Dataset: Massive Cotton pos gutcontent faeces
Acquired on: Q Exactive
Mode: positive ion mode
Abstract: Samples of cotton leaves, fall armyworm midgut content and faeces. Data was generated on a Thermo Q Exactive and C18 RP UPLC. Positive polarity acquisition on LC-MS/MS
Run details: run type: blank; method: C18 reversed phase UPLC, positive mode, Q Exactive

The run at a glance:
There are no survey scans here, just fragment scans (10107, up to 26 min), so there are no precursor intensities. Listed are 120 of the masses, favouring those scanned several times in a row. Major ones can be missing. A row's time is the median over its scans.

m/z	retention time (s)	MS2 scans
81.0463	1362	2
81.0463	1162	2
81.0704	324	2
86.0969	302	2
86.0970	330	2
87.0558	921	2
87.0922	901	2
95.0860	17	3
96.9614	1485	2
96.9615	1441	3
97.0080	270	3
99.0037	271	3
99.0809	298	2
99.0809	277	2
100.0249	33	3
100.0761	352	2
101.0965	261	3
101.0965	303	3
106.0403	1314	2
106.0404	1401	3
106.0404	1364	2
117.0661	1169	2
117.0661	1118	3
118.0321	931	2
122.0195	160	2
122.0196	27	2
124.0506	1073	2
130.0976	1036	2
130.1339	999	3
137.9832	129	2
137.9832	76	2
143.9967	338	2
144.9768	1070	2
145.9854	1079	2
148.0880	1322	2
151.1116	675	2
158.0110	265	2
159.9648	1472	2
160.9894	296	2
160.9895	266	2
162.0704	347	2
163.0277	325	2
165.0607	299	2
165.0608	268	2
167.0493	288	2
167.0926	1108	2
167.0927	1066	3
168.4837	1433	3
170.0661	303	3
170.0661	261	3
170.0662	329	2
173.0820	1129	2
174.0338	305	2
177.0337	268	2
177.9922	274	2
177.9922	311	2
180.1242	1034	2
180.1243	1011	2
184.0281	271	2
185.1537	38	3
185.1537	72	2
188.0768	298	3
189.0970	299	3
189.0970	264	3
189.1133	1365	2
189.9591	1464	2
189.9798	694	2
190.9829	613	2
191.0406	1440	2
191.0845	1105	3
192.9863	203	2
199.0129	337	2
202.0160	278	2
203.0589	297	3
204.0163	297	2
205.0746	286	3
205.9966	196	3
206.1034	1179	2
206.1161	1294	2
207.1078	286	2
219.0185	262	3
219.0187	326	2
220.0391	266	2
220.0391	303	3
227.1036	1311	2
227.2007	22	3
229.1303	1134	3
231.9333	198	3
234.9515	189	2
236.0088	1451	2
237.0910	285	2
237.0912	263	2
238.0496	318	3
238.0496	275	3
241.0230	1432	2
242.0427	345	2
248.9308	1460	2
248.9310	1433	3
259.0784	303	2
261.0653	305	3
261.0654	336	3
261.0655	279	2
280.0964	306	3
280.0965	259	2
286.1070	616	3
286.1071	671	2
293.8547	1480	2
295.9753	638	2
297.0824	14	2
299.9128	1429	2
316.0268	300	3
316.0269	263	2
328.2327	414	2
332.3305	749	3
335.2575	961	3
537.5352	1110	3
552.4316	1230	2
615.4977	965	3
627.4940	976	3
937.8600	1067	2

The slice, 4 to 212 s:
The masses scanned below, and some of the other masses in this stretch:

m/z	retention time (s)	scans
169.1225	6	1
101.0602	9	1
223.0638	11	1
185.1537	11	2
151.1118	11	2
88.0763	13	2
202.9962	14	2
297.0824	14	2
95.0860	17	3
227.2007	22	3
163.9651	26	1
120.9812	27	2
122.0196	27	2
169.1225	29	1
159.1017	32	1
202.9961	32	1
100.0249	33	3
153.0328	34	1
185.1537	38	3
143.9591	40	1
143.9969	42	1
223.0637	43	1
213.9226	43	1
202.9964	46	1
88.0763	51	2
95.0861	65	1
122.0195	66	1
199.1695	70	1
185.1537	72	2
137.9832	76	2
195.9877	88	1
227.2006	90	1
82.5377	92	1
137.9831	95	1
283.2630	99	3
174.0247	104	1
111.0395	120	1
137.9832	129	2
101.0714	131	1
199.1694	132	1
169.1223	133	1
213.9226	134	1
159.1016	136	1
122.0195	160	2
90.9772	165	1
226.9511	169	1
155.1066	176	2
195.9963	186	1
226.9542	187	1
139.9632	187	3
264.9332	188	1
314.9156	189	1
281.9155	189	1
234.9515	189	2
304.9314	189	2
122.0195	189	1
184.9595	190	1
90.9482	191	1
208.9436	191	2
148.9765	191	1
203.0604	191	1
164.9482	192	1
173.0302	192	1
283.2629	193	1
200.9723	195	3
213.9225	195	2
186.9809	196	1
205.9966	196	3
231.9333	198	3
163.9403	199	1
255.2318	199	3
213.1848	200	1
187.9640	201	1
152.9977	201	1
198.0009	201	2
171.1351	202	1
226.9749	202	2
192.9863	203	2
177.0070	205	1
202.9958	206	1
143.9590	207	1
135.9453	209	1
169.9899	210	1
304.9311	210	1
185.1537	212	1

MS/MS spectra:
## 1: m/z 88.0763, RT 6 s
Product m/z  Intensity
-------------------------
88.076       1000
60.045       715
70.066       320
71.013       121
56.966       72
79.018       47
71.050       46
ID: Ion C4H10NO+, likely [M+H]+ of C4H9NO; structure open.
Chance of each structure for C4H9NO [M+H]+:
  N-ethylacetamide, CCNC(C)=O: 0.43
  3-methylazetidin-2-ol, CC1CNC1O: 0.06
  1-methylazetidin-2-ol, CN1CCC1O: 0.06
  2-methylazetidin-2-ol, CC1(O)CCN1: 0.04
  other: 0.41
Peak assignments:
  88.076 C4H10NO+ precursor
  71.050 C4H7O+ (NH3 lost)
  70.066 C4H8N+ (H2O lost)
  60.045 C2H6NO+ (C2H4 lost)

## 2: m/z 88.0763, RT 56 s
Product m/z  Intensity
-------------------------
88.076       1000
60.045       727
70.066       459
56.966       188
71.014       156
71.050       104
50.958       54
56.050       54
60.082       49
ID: Ion C4H10NO+, likely [M+H]+ of C4H9NO; structure open.
Chance of each structure for C4H9NO [M+H]+:
  N-ethylacetamide, CCNC(C)=O: 0.43
  3-methylazetidin-2-ol, CC1CNC1O: 0.06
  1-methylazetidin-2-ol, CN1CCC1O: 0.06
  2-methylazetidin-2-ol, CC1(O)CCN1: 0.04
  other: 0.41
Peak assignments:
  88.076 C4H10NO+ precursor
  71.050 C4H7O+ (NH3 lost)
  70.066 C4H8N+ (H2O lost)
  60.082 C3H10N+ (CO lost)
  60.045 C2H6NO+ (C2H4 lost)
  56.050 C3H6N+ (CH4O lost)

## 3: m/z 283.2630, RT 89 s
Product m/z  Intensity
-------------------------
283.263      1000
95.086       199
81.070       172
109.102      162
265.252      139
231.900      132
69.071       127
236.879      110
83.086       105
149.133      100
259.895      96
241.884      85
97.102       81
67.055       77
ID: The ion is C18H35O2+.
Peak assignments:
  283.263 C18H35O2+ precursor
  265.252 C18H33O+ (H2O lost)
  149.133 C11H17+
  109.102 C8H13+
  97.102 C7H13+
  95.086 C7H11+
  83.086 C6H11+
  81.070 C6H9+
  69.071 C5H9+
  67.055 C5H7+

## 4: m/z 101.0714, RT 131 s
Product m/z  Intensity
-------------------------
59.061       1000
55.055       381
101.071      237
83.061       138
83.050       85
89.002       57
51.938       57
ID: Ion C4H9N2O+, likely [M+H]+ of C4H8N2O; structure open.
Chance of each structure for C4H8N2O [M+H]+:
  N'-ethenylacetohydrazide, C=CNNC(C)=O: 0.11
  other: 0.89
Peak assignments:
  101.071 C4H9N2O+ precursor
  83.061 C4H7N2+ (H2O lost)
  59.061 C2H7N2+ (C2H2O lost)

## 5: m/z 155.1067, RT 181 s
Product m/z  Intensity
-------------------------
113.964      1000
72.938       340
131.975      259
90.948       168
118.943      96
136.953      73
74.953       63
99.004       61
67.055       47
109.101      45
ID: Ion C9H15O2+, likely [M+H]+ of C9H14O2; structure open. Some main peaks are unassigned, so the spectrum may be mixed.

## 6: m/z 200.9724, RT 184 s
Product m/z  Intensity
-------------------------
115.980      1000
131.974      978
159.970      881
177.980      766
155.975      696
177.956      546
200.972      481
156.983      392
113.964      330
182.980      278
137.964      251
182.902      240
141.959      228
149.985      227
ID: Reads as inorganic or metal-containing ion.

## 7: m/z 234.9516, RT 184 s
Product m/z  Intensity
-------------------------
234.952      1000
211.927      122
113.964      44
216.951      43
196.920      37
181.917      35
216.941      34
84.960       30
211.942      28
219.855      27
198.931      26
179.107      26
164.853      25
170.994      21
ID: Reads as inorganic or metal-containing ion.

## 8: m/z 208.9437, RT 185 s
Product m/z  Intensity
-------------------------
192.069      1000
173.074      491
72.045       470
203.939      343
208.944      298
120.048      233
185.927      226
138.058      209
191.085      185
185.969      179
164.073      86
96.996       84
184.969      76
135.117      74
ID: No formula scored well. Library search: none.

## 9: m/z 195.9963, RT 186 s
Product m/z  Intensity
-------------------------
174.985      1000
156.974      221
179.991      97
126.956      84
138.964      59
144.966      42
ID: Reads as inorganic or metal-containing ion.

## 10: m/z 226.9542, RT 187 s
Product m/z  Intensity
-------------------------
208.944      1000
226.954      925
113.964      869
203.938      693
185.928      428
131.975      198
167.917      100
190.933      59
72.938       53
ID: Reads as salt cluster ion.

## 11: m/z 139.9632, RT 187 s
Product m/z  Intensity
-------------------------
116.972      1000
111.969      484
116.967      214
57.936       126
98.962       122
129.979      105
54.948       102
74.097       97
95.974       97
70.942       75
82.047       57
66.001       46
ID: Reads as inorganic or metal-containing ion.

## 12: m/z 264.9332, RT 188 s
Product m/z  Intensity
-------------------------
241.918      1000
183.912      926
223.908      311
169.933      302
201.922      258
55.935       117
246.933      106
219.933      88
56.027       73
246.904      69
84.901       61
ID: Reads as inorganic or metal-containing ion.

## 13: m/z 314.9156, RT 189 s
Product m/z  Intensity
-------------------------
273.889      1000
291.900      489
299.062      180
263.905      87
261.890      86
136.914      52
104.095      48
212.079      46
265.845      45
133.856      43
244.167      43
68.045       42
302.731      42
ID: Reads as inorganic or metal-containing ion.

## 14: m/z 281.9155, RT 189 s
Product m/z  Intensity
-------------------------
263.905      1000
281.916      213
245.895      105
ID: The ion is C4H7KNO5P2S+.
Peak assignments:
  281.916 C4H7KNO5P2S+ precursor
  263.905 C4H5KNO4P2S+ (H2O lost)
  245.895 C4H3KNO3P2S+ (2 H2O lost)

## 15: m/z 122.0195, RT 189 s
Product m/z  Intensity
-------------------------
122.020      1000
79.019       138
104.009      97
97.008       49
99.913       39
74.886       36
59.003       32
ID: Mass differences fit H2O to 104.009. No formula scored well. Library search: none.

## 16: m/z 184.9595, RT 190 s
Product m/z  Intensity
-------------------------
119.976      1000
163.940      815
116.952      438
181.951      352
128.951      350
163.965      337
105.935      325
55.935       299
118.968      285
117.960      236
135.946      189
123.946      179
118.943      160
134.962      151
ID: Reads as inorganic or metal-containing ion.

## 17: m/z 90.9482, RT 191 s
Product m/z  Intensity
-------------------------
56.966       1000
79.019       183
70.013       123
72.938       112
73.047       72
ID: Mass differences fit H2O to 72.938. No formula scored well. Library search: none.

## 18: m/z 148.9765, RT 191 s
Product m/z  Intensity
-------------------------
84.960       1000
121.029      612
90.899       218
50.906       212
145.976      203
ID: Reads as inorganic or metal-containing ion.

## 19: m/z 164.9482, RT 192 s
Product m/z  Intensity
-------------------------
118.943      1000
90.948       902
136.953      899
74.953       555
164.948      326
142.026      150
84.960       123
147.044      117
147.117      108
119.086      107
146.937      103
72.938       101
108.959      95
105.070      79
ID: Reads as inorganic or metal-containing ion.

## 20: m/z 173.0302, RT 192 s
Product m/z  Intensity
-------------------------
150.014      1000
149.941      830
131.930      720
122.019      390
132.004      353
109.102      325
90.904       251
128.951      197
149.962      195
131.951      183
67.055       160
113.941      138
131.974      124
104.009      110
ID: Reads as inorganic or metal-containing ion.

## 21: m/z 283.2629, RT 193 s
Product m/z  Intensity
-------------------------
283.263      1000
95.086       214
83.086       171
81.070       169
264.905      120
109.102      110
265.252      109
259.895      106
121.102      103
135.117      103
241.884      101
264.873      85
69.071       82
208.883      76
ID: The ion is C18H35O2+.
Peak assignments:
  283.263 C18H35O2+ precursor
  135.117 C10H15+
  121.102 C9H13+
  109.102 C8H13+
  95.086 C7H11+
  83.086 C6H11+
  81.070 C6H9+
  69.071 C5H9+

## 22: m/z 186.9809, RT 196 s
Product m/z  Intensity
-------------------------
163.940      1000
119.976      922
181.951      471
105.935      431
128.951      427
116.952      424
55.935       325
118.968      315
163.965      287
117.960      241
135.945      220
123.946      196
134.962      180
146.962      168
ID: Reads as inorganic or metal-containing ion.

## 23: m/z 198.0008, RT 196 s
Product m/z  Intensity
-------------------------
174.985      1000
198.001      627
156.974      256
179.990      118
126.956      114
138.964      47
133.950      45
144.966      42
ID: Reads as inorganic or metal-containing ion.

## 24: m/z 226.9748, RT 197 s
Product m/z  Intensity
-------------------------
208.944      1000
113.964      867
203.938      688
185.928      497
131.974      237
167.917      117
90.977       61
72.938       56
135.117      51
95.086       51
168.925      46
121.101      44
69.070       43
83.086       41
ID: Reads as inorganic or metal-containing ion.

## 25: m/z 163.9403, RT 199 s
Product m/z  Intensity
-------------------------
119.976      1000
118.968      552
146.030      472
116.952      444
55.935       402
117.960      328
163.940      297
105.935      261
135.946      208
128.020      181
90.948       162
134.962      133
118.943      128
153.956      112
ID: Reads as inorganic or metal-containing ion.

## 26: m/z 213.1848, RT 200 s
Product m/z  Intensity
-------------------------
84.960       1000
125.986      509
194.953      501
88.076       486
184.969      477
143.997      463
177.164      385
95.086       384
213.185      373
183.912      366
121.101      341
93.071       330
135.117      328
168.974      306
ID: Ion C13H25O2+, likely [M+H]+ of C13H24O2; structure open.

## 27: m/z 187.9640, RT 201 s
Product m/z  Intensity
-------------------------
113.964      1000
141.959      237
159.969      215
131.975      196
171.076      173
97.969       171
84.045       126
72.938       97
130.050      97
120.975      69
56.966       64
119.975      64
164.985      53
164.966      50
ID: Reads as inorganic or metal-containing ion.

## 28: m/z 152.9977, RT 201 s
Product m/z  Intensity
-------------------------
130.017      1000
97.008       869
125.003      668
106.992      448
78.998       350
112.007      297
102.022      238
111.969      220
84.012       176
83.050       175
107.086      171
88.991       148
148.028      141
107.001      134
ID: Reads as aluminium adduct ion (AlC3H5NO3Na+).

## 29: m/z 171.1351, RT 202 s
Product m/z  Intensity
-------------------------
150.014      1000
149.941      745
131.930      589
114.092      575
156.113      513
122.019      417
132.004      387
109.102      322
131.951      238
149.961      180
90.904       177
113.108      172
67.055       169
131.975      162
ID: Low-mass fragments fit 156.113 C7H14N3O+, 114.092 C6H12NO+. No formula scored well. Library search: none.

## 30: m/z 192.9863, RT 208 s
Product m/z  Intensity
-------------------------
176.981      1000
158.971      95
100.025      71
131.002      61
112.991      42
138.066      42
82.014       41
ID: Reads as inorganic or metal-containing ion.

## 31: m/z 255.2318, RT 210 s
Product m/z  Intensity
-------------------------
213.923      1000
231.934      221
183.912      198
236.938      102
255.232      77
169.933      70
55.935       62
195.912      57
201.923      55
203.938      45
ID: Tentative composition C16H31O2+. The call may need more than this one scan. Some main peaks are unassigned, so the spectrum may be mixed.

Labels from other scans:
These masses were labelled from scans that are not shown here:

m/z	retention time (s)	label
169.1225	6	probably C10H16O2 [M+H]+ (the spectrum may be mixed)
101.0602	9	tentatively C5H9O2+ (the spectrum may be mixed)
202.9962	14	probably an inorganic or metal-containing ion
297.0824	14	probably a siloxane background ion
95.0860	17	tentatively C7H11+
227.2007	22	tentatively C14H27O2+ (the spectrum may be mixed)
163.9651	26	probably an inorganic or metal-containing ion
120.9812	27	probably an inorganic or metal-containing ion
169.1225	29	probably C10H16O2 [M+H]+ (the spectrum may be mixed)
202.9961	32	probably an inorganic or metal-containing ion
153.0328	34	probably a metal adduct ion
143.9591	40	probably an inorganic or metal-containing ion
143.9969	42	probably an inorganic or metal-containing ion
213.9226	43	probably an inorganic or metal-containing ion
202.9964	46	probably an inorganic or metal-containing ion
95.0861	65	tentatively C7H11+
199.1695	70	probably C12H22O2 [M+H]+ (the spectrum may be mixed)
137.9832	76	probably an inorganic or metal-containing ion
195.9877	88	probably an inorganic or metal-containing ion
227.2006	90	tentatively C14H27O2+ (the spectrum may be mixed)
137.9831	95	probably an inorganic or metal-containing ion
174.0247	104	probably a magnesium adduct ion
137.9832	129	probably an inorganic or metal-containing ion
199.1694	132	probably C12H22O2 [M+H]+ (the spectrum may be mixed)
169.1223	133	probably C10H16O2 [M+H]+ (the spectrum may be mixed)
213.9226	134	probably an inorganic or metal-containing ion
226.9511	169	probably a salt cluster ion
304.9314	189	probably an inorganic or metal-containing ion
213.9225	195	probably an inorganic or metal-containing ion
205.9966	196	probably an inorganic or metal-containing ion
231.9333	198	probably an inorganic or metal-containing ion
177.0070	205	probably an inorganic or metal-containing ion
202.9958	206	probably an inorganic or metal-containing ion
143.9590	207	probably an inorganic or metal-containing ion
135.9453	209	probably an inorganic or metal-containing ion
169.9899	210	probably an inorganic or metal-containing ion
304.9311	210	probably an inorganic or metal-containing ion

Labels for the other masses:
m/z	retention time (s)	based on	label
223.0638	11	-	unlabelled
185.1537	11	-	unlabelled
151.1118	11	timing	probably [M+H-H2O]+ of the molecule that gives 169.1225 (C10H16O2)
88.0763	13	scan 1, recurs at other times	probably C4H9NO [M+H]+ (perhaps background, or a peak's tail)
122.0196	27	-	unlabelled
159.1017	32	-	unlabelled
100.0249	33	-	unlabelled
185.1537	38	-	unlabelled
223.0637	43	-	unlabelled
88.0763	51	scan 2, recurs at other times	probably C4H9NO [M+H]+ (perhaps background, or a peak's tail)
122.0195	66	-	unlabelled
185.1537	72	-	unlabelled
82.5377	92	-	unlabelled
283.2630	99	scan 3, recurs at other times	C18H35O2+ (perhaps background, or a peak's tail)
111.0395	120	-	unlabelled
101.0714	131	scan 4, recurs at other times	probably C4H8N2O [M+H]+ (perhaps background, or a peak's tail)
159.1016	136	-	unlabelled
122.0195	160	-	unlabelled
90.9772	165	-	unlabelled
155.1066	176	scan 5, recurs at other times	probably C9H14O2 [M+H]+ (the spectrum may be mixed) (perhaps background, or a peak's tail)
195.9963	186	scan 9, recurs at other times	probably an inorganic or metal-containing ion (perhaps background, or a peak's tail)
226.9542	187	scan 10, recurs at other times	probably a salt cluster ion (perhaps background, or a peak's tail)
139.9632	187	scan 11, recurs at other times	probably an inorganic or metal-containing ion (perhaps background, or a peak's tail)
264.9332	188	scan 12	probably an inorganic or metal-containing ion
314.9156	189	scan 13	probably an inorganic or metal-containing ion
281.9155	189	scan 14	C4H7KNO5P2S+
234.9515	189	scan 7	probably an inorganic or metal-containing ion
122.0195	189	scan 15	unlabelled
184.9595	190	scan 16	probably an inorganic or metal-containing ion
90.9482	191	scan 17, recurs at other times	unlabelled (perhaps background, or a peak's tail)
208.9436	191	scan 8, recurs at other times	unlabelled (perhaps background, or a peak's tail)
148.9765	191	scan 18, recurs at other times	probably an inorganic or metal-containing ion (perhaps background, or a peak's tail)
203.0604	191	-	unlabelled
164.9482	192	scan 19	probably an inorganic or metal-containing ion
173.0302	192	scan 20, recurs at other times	probably an inorganic or metal-containing ion (perhaps background, or a peak's tail)
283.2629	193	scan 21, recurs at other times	C18H35O2+ (perhaps background, or a peak's tail)
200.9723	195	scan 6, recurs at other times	probably an inorganic or metal-containing ion (perhaps background, or a peak's tail)
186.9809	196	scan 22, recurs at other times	probably an inorganic or metal-containing ion (perhaps background, or a peak's tail)
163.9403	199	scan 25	probably an inorganic or metal-containing ion
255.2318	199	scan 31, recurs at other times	tentatively C16H31O2+ (the spectrum may be mixed) (perhaps background, or a peak's tail)
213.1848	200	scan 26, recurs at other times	probably C13H24O2 [M+H]+ (perhaps background, or a peak's tail)
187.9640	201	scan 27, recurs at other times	probably an inorganic or metal-containing ion (perhaps background, or a peak's tail)
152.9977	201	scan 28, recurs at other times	probably an aluminium adduct ion (perhaps background, or a peak's tail)
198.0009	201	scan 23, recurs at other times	probably an inorganic or metal-containing ion (perhaps background, or a peak's tail)
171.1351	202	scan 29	unlabelled
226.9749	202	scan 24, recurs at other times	probably an inorganic or metal-containing ion (perhaps background, or a peak's tail)
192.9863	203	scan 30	probably an inorganic or metal-containing ion
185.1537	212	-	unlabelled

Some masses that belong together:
- At 6 s, 2 masses probably come from one molecule, C10H16O2: 169.1225 [M+H]+ and 151.1118 [M+H-H2O]+.